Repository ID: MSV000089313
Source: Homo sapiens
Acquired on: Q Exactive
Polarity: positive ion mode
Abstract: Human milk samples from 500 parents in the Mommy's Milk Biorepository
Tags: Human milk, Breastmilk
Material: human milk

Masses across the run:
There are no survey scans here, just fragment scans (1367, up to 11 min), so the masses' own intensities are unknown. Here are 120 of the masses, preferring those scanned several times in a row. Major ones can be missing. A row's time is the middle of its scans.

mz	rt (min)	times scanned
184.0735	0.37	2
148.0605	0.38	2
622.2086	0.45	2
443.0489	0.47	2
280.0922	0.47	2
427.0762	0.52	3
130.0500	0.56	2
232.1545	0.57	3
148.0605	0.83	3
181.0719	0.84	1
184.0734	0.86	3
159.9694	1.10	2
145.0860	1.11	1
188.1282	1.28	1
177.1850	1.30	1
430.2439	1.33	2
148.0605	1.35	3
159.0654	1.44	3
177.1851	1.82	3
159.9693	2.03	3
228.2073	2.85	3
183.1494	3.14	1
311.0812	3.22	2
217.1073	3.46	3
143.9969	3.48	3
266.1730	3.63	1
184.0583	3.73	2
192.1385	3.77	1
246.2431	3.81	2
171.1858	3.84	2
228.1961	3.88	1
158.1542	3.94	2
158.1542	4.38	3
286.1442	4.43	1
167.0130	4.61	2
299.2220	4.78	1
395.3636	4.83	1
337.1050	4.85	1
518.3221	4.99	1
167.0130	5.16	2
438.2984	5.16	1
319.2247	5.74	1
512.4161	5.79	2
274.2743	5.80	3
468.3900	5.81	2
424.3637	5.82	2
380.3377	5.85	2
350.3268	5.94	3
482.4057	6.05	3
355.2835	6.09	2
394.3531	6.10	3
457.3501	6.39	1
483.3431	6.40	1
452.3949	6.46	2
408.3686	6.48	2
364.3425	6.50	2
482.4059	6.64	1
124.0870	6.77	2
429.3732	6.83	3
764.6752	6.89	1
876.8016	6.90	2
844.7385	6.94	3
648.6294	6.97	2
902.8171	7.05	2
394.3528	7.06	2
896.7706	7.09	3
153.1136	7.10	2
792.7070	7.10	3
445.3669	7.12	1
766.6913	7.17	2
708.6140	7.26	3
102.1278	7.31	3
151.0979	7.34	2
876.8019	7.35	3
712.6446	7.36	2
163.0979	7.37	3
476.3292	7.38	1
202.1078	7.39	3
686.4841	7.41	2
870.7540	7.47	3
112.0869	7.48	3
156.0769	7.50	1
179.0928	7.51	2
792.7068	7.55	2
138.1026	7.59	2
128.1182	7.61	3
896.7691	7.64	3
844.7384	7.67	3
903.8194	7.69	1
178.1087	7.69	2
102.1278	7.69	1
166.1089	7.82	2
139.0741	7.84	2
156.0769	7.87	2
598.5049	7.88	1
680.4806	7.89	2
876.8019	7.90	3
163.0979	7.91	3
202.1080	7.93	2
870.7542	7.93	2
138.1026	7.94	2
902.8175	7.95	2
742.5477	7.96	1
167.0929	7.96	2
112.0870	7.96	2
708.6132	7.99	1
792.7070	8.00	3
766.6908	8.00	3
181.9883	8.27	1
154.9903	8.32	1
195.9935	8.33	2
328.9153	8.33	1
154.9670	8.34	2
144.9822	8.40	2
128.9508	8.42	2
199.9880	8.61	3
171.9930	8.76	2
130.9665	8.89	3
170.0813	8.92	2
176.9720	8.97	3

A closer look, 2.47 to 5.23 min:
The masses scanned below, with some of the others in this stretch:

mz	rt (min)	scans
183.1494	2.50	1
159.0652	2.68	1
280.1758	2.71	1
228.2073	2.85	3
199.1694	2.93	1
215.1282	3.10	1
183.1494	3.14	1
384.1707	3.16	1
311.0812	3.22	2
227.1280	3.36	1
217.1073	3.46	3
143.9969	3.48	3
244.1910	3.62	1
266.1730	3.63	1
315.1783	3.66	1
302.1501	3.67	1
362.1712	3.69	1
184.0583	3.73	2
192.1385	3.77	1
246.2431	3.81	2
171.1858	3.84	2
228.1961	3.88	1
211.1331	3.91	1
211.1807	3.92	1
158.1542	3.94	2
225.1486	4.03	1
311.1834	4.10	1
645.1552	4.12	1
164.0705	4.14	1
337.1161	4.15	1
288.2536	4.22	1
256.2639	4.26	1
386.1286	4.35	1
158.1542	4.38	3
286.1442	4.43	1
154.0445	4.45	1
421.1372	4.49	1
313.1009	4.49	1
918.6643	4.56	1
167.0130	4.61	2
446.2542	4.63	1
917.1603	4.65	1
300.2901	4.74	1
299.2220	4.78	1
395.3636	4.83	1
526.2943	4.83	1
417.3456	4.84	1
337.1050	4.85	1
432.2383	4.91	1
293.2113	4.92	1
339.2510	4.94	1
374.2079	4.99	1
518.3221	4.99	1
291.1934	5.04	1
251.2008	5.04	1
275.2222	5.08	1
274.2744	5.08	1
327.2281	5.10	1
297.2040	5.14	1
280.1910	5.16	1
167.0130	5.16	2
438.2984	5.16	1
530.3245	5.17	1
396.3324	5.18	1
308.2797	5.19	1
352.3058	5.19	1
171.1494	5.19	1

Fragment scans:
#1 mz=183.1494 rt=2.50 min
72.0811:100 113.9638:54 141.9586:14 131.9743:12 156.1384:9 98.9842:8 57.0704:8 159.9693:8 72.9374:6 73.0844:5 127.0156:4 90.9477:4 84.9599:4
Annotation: C10H19N2O+; most likely C10H18N2O as [M+H]+. No structure assigned.
Peak assignments:
156.1384 C9H18NO+ (HCN lost)
72.0811 C4H10N+
57.0704 C4H9+

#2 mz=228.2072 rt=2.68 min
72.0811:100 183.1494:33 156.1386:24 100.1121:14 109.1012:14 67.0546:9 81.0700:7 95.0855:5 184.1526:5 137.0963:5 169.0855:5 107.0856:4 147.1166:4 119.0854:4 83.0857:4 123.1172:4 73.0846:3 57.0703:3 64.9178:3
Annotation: The ion is C12H26N3O+.
Peak assignments:
183.1494 C10H19N2O+ (C2H7N lost)
156.1386 C9H18NO+ (C3H8N2 lost)
109.1012 C8H13+
107.0856 C8H11+
100.1121 C6H14N+
95.0855 C7H11+
81.0700 C6H9+
72.0811 C4H10N+
67.0546 C5H7+

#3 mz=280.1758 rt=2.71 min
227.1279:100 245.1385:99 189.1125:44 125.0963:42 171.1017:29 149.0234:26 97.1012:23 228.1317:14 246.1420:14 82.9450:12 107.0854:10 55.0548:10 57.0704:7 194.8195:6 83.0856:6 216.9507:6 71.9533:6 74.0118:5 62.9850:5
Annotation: C12H26NO6+; most likely C12H22O6 as [M+NH4]+. No structure assigned.
Peak assignments:
245.1385 C12H21O5+ (H2O + NH3 lost)
227.1279 C12H19O4+ (2 H2O + NH3 lost)
189.1125 C9H17O4+ (C3H9NO2 lost)
171.1017 C9H15O3+
125.0963 C8H13O+
107.0854 C8H11+
97.1012 C7H13+
83.0856 C6H11+
57.0704 C4H9+
55.0548 C4H7+

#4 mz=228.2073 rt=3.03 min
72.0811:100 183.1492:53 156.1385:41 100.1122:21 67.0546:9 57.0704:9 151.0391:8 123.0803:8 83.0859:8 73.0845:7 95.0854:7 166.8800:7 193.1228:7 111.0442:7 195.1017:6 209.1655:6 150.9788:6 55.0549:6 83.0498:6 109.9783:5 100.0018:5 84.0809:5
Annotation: The ion is C12H26N3O+.
Peak assignments:
183.1492 C10H19N2O+ (C2H7N lost)
156.1385 C9H18NO+ (C3H8N2 lost)
123.0803 C8H11O+
100.1122 C6H14N+
95.0854 C7H11+
84.0809 C5H10N+
83.0859 C6H11+
83.0498 C5H7O+
72.0811 C4H10N+
67.0546 C5H7+
57.0704 C4H9+
55.0549 C4H7+

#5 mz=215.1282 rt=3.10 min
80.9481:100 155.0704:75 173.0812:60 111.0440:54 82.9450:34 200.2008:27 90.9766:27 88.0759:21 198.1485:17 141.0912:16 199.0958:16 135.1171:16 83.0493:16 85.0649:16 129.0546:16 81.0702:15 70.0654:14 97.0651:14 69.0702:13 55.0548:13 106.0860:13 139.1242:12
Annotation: Mass differences fit C3H6 to 173.0812, C6H10O4 to 69.0702. Fragments with one fitting formula: 173.0812 C8H13O4+, 155.0704 C8H11O3+, 141.0912 C8H13O2+, 135.1171 C10H15+, 129.0546 C6H9O3+, 111.0440 C6H7O2+, 106.0860 C4H12NO2+, 97.0651 C6H9O+, 85.0649 C5H9O+, 83.0493 C5H7O+, 81.0702 C6H9+, 70.0654 C4H8N+, 69.0702 C5H9+. Formula: undetermined. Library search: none.

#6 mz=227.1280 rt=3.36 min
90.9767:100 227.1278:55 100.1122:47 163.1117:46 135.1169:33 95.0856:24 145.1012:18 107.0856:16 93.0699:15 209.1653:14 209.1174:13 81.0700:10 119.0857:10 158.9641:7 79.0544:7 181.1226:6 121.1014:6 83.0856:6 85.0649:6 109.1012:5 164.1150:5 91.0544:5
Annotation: C12H19O4+; most likely C12H18O4 as [M+H]+. No structure assigned.
Peak assignments:
227.1278 precursor
209.1174 C12H17O3+ (H2O lost)
181.1226 C11H17O2+ (CH2O2 lost)
163.1117 C11H15O+ (CH2O2 + H2O lost)
145.1012 C11H13+
135.1169 C10H15+ (C2H4O4 lost)
121.1014 C9H13+
119.0857 C9H11+
109.1012 C8H13+
107.0856 C8H11+
95.0856 C7H11+
93.0699 C7H9+
91.0544 C7H7+
85.0649 C5H9O+
83.0856 C6H11+
81.0700 C6H9+
79.0544 C6H7+

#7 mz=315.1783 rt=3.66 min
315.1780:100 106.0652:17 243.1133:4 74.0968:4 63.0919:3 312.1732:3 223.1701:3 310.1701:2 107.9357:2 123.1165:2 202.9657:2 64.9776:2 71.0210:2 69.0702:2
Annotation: Fragments with one fitting formula: 123.1165 C9H15+, 106.0652 C7H8N+, 74.0968 C4H12N+, 69.0702 C5H9+. Formula: undetermined. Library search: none.

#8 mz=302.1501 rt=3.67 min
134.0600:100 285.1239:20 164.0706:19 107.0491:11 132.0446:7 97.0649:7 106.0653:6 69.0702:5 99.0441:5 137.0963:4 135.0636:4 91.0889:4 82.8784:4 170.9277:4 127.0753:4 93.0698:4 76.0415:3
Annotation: C16H20N3O3+; most likely C16H16N2O3 as [M+NH4]+. No structure assigned.
Possible structures for C16H16N2O3 [M+NH4]+ (probability):
COC(=O)Nc1ccc(Cc2ccc(NC=O)cc2)cc1 (in silico), p=19%
other, p=81%
Peak assignments:
285.1239 C16H17N2O3+ (NH3 lost)
164.0706 C9H10NO2+
137.0963 C9H13O+
134.0600 C8H8NO+
132.0446 C8H6NO+
107.0491 C7H7O+
106.0653 C7H8N+
99.0441 C5H7O2+
97.0649 C6H9O+
69.0702 C5H9+

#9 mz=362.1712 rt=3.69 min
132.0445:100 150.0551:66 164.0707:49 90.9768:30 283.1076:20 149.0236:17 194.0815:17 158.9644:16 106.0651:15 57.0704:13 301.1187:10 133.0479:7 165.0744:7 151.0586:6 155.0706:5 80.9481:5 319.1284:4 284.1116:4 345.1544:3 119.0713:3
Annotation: C18H24N3O5+; most likely C18H20N2O5 as [M+NH4]+. No structure assigned.
Possible structures for C18H20N2O5 [M+NH4]+ (probability):
COC(=O)Nc1ccc(Cc2ccc(NC(=O)OCCO)cc2)cc1 (in silico), p=22%
other, p=78%
Peak assignments:
319.1284 C16H19N2O5+ (C2H5N lost)
301.1187 C16H17N2O4+ (C2H7NO lost)
283.1076 C16H15N2O3+
194.0815 C10H12NO3+
164.0707 C9H10NO2+
155.0706 C8H11O3+
150.0551 C8H8NO2+
149.0236 C8H5O3+
132.0445 C8H6NO+
106.0651 C7H8N+
57.0704 C4H9+

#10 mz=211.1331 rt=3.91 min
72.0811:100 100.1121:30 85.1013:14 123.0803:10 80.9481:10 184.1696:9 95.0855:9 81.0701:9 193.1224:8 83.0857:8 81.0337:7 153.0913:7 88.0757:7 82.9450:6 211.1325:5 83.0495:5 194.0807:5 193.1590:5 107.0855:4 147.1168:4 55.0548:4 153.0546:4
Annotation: C12H19O3+; most likely C12H18O3 as [M+H]+. No structure assigned. Much of the strong signal is not assigned to this ion.

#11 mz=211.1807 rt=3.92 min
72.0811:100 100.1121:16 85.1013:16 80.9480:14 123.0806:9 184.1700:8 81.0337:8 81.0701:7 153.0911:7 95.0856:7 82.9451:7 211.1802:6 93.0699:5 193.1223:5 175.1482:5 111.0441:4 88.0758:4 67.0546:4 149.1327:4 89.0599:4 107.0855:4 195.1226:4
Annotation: C12H23N2O+; most likely C12H22N2O as [M+H]+. No structure assigned.
Peak assignments:
211.1802 precursor
184.1700 C11H22NO+ (HCN lost)
149.1327 C11H17+ (CH6N2O lost)
123.0806 C8H11O+ (C4H12N2 lost)
100.1121 C6H14N+
95.0856 C7H11+
93.0699 C7H9+
88.0758 C4H10NO+
85.1013 C6H13+
81.0701 C6H9+
81.0337 C5H5O+
72.0811 C4H10N+
67.0546 C5H7+

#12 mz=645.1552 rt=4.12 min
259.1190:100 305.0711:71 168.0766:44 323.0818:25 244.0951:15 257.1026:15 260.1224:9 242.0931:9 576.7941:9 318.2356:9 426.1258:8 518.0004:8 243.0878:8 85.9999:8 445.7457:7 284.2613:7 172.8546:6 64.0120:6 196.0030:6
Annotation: Tentative composition C26H29N8O8S2+.
Peak assignments:
242.0931 C13H12N3O2+
168.0766 C7H10N3O2+

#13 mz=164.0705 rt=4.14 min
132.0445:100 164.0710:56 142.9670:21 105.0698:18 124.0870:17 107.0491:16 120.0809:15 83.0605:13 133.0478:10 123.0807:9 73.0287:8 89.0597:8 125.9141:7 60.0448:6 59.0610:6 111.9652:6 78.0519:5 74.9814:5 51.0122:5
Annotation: The ion is C9H10NO2+.
Peak assignments:
164.0710 precursor
132.0445 C8H6NO+ (CH4O lost)
120.0809 C8H10N+ (CO2 lost)
107.0491 C7H7O+ (C2H3NO lost)
105.0698 C8H9+ (CHNO2 lost)
73.0287 C3H5O2+ (C6H5N lost)
60.0448 C2H6NO+

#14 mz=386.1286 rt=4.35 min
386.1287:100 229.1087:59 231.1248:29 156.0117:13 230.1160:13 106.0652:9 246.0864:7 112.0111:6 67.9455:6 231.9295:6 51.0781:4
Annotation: C18H20N5O3S+; most likely C18H19N5O3S as [M+H]+. No structure assigned. Class: Benzene and substituted derivatives.
Possible structures for C18H19N5O3S [M+H]+ (probability):
Nc1ccc(S(=O)(=O)Nc2nc3ccccc3nc2N2CCOCC2)cc1, p=11%
other, p=89%
Peak assignments:
386.1287 precursor
231.1248 C12H15N4O+
230.1160 C12H14N4O+•
229.1087 C12H13N4O+
156.0117 C6H6NO2S+
106.0652 C7H8N+

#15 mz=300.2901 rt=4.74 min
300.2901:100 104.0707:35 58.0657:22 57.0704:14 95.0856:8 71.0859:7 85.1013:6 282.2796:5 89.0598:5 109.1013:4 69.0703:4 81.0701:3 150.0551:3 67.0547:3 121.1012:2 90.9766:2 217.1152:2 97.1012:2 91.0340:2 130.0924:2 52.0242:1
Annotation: The ion is C18H38NO2+.
Possible structures (probability):
laurcetium, CCCCCCCCCCCC[N+](C)(C)CC(=O)OCC as [M]+, p=6%
carboxymethyl-dimethyl-tetradecylazanium, CCCCCCCCCCCCCC[N+](C)(C)CC(=O)O as [M+H]+, p=4%
other, p=90%
Peak assignments:
300.2901 precursor
282.2796 C18H36NO+ (H2O lost)
121.1012 C9H13+
109.1013 C8H13+
104.0707 C4H10NO2+
97.1012 C7H13+
95.0856 C7H11+
85.1013 C6H13+
81.0701 C6H9+
71.0859 C5H11+
69.0703 C5H9+
67.0547 C5H7+
58.0657 C3H8N+
57.0704 C4H9+

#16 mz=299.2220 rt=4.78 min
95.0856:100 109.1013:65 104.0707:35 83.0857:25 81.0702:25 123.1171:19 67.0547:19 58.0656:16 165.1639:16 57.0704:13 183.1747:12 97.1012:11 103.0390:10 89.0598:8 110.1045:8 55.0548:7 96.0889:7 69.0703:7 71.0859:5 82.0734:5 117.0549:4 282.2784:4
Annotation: The ion is C17H31O4+.
Peak assignments:
183.1747 C12H23O+
165.1639 C12H21+
123.1171 C9H15+
117.0549 C5H9O3+
109.1013 C8H13+
103.0390 C4H7O3+
97.1012 C7H13+
95.0856 C7H11+
83.0857 C6H11+
81.0702 C6H9+
71.0859 C5H11+
69.0703 C5H9+
67.0547 C5H7+
57.0704 C4H9+
55.0548 C4H7+

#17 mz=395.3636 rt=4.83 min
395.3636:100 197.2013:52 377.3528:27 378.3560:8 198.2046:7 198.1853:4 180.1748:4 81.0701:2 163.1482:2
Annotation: Tentative composition C24H47N2O2+.
Peak assignments:
395.3636 precursor
377.3528 C24H45N2O+ (H2O lost)
198.1853 C12H24NO+
197.2013 C12H25N2+
180.1748 C12H22N+
81.0701 C6H9+

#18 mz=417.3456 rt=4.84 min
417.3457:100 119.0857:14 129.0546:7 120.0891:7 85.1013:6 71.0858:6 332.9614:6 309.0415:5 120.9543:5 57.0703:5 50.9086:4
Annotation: The ion is C24H46N2NaO2+. Another ion of the same compound would help confirm this.
Peak assignments:
417.3457 precursor
119.0857 C9H11+
85.1013 C6H13+
71.0858 C5H11+
57.0703 C4H9+

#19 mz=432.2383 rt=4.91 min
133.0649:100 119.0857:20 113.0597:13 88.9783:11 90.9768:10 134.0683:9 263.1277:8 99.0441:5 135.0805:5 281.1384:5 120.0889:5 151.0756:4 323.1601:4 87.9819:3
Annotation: C24H34NO6+; most likely C24H30O6 as [M+NH4]+. No structure assigned.
Possible structures for C24H30O6 [M+NH4]+ (probability):
Dimethyldibenzylidene sorbitol, Cc1ccc(C2OC3COC(c4ccc(C)c(C)c4)OC3C(C(O)CO)O2)cc1C, p=22%
Cc1ccc(C2OCC(C(O)C(O)C3COC(c4ccc(C)c(C)c4)O3)O2)cc1C, p=7%
CCc1ccc(C2OC3COC(c4ccc(CC)cc4)OC3C(C(O)CO)O2)cc1, p=6%
Cc1cc(C)cc(C2OC3COC(c4cc(C)cc(C)c4)OC3C(C(O)CO)O2)c1, p=5%
other, p=60%
Peak assignments:
281.1384 C15H21O5+
263.1277 C15H19O4+
151.0756 C9H11O2+
135.0805 C9H11O+
133.0649 C9H9O+
119.0857 C9H11+
113.0597 C6H9O2+
99.0441 C5H7O2+

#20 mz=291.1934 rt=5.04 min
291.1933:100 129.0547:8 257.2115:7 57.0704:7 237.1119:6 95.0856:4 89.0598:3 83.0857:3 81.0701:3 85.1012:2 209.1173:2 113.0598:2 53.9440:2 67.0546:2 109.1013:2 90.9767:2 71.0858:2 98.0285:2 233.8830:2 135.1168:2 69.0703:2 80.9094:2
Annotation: C16H28NaO3+; most likely C16H28O3 as [M+Na]+. No structure assigned. Another ion of the same compound would help confirm this.
Peak assignments:
291.1933 precursor
135.1168 C10H15+
129.0547 C6H9O3+
113.0598 C6H9O2+
109.1013 C8H13+
95.0856 C7H11+
85.1012 C6H13+
83.0857 C6H11+
81.0701 C6H9+
71.0858 C5H11+
69.0703 C5H9+
67.0546 C5H7+
57.0704 C4H9+

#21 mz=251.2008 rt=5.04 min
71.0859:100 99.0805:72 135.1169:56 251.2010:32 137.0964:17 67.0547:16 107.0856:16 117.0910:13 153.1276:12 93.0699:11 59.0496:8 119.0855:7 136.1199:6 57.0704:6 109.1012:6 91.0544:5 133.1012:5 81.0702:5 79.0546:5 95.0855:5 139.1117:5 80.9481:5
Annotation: The ion is C16H27O2+.
Peak assignments:
251.2010 precursor
153.1276 C10H17O+ (C6H10O lost)
139.1117 C9H15O+
137.0964 C9H13O+
135.1169 C10H15+
133.1012 C10H13+
119.0855 C9H11+
117.0910 C6H13O2+
109.1012 C8H13+
107.0856 C8H11+
99.0805 C6H11O+
95.0855 C7H11+
93.0699 C7H9+
91.0544 C7H7+
81.0702 C6H9+
79.0546 C6H7+
71.0859 C5H11+
67.0547 C5H7+
59.0496 C3H7O+
57.0704 C4H9+

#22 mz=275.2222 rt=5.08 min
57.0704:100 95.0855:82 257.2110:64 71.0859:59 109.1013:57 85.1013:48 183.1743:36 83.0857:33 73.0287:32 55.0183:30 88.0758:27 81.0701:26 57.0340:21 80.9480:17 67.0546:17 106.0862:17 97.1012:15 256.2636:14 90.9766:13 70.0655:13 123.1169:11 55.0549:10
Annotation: Mass differences fit H2O to 257.2110. Fragments with one fitting formula: 97.1012 C7H13+, 85.1013 C6H13+, 83.0857 C6H11+, 73.0287 C3H5O2+, 71.0859 C5H11+, 70.0655 C4H8N+, 67.0546 C5H7+, 57.0704 C4H9+, 57.0340 C3H5O+, 55.0183 C3H3O+. Formula: undetermined. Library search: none.

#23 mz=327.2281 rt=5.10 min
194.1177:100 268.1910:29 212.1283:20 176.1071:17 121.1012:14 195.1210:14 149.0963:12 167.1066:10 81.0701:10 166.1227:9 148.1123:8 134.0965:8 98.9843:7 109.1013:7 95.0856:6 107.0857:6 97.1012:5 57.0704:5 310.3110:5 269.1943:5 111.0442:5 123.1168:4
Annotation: C17H31N2O4+; most likely C17H27NO4 as [M+NH4]+. No structure assigned.
Peak assignments:
268.1910 C15H26NO3+ (C2H5NO lost)
212.1283 C11H18NO3+
194.1177 C11H16NO2+
176.1071 C11H14NO+
167.1066 C10H15O2+
166.1227 C10H16NO+
149.0963 C10H13O+
148.1123 C10H14N+
134.0965 C9H12N+
123.1168 C9H15+
121.1012 C9H13+
111.0442 C6H7O2+
109.1013 C8H13+
107.0857 C8H11+
97.1012 C7H13+
95.0856 C7H11+
81.0701 C6H9+
57.0704 C4H9+

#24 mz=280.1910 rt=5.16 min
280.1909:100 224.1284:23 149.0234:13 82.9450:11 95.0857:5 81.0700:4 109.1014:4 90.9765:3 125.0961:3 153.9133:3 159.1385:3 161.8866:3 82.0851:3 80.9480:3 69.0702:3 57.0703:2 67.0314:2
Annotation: Tentative composition C16H26NO3+.
Peak assignments:
280.1909 precursor
224.1284 C12H18NO3+ (C4H8 lost)
159.1385 C9H19O2+
149.0234 C8H5O3+
125.0961 C8H13O+
109.1014 C8H13+
95.0857 C7H11+
81.0700 C6H9+
69.0702 C5H9+
57.0703 C4H9+

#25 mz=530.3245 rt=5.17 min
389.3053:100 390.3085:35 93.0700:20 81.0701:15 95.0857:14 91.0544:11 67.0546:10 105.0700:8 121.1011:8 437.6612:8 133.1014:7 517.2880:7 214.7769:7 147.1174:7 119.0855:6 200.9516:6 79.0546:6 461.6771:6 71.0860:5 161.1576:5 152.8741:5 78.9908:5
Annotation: Lipid: LPE 22:4 (C27H48NO7P, [M+H]+).
Peak assignments:
389.3053 C25H41O3+
147.1174 C11H15+
133.1014 C10H13+
121.1011 C9H13+
119.0855 C9H11+
105.0700 C8H9+
95.0857 C7H11+
93.0700 C7H9+
91.0544 C7H7+
81.0701 C6H9+
79.0546 C6H7+
71.0860 C5H11+
67.0546 C5H7+

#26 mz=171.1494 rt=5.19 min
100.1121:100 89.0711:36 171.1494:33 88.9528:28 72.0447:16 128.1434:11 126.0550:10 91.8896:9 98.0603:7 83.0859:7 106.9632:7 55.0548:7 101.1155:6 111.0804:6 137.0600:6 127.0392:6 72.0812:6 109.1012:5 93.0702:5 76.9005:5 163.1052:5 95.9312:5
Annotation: C9H19N2O+; most likely C9H18N2O as [M+H]+. No structure assigned.
Possible structures for C9H18N2O [M+H]+ (probability):
3-amino-N-cyclohexylpropanamide, NCCC(=O)NC1CCCCC1, p=4%
1-Cyclohexyl-3-ethylurea, CCNC(=O)NC1CCCCC1, p=4%
2-amino-N-cyclohexylpropanamide, CC(N)C(=O)NC1CCCCC1, p=3%
other, p=89%
Peak assignments:
171.1494 precursor
128.1434 C8H18N+ (HNCO lost)
111.0804 C7H11O+ (C2H8N2 lost)
109.1012 C8H13+ (CH6N2O lost)
100.1121 C6H14N+ (C3H5NO lost)
98.0603 C5H8NO+ (C4H11N lost)
93.0702 C7H9+
89.0711 C3H9N2O+ (C6H10 lost)
83.0859 C6H11+ (C3H8N2O lost)
72.0812 C4H10N+ (C5H9NO lost)
72.0447 C3H6NO+ (C6H13N lost)
55.0548 C4H7+

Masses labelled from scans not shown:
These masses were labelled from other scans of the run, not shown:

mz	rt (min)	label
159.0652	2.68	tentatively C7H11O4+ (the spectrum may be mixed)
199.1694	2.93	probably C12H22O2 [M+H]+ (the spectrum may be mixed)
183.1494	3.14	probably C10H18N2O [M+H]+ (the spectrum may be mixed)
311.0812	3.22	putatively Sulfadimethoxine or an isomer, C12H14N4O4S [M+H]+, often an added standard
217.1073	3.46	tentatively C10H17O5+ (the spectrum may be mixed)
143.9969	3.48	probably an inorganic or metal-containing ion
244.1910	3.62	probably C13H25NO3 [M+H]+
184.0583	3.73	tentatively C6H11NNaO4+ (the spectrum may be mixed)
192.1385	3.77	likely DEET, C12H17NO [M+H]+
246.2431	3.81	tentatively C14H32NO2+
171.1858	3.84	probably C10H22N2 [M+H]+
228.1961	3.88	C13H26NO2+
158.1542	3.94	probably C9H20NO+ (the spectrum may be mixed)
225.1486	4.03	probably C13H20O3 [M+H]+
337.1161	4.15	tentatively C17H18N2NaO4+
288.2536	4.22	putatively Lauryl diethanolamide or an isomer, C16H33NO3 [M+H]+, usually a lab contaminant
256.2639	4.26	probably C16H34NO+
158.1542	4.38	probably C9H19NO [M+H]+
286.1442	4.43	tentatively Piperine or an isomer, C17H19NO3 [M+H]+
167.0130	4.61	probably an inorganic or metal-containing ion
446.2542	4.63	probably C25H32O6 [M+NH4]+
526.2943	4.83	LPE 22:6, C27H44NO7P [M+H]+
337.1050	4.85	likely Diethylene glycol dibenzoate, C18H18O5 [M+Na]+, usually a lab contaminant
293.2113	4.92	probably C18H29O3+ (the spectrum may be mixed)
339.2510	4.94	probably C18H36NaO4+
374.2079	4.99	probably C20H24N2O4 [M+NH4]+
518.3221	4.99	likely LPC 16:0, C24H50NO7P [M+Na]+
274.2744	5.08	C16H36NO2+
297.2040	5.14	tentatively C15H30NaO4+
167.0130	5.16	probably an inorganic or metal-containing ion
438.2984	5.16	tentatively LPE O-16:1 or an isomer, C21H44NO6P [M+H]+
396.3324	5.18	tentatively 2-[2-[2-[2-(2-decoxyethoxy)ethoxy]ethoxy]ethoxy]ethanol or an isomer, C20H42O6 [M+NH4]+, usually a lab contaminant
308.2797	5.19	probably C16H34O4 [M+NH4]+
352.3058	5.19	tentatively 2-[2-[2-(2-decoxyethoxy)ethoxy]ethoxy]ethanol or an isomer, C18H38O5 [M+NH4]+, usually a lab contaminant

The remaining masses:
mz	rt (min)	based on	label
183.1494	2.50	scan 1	probably C10H18N2O [M+H]+
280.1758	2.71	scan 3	probably C12H22O6 [M+NH4]+
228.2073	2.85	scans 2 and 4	C12H26N3O+
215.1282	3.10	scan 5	unknown
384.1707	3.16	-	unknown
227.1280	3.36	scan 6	probably C12H18O4 [M+H]+
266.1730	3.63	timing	probably [M+Na]+ of the molecule that gives 244.1910 (C13H25NO3)
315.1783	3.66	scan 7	unknown
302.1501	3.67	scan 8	probably C16H16N2O3 [M+NH4]+
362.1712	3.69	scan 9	probably C18H20N2O5 [M+NH4]+
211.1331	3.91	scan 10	probably C12H18O3 [M+H]+ (the spectrum may be mixed)
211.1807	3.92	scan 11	probably C12H22N2O [M+H]+
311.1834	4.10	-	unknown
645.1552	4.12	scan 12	tentatively C26H29N8O8S2+
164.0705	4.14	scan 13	C9H10NO2+
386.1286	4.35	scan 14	probably C18H19N5O3S [M+H]+
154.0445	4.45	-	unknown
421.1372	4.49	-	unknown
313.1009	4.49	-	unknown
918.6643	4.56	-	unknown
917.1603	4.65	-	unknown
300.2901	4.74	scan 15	C18H38NO2+
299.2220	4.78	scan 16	C17H31O4+
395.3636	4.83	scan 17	tentatively C24H47N2O2+
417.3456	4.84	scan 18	probably C24H46N2NaO2+
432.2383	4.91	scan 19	probably C24H30O6 [M+NH4]+
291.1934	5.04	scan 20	probably C16H28O3 [M+Na]+
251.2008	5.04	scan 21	C16H27O2+
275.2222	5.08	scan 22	unknown
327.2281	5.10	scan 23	probably C17H27NO4 [M+NH4]+
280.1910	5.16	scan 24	tentatively C16H26NO3+
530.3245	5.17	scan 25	LPE 22:4, C27H48NO7P [M+H]+
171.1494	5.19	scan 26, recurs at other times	probably C9H18N2O [M+H]+ (perhaps background, or a peak's tail)

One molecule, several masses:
- At 3.62 min, 2 masses probably come from one molecule, C13H25NO3: 244.1910 [M+H]+ and 266.1730 [M+Na]+.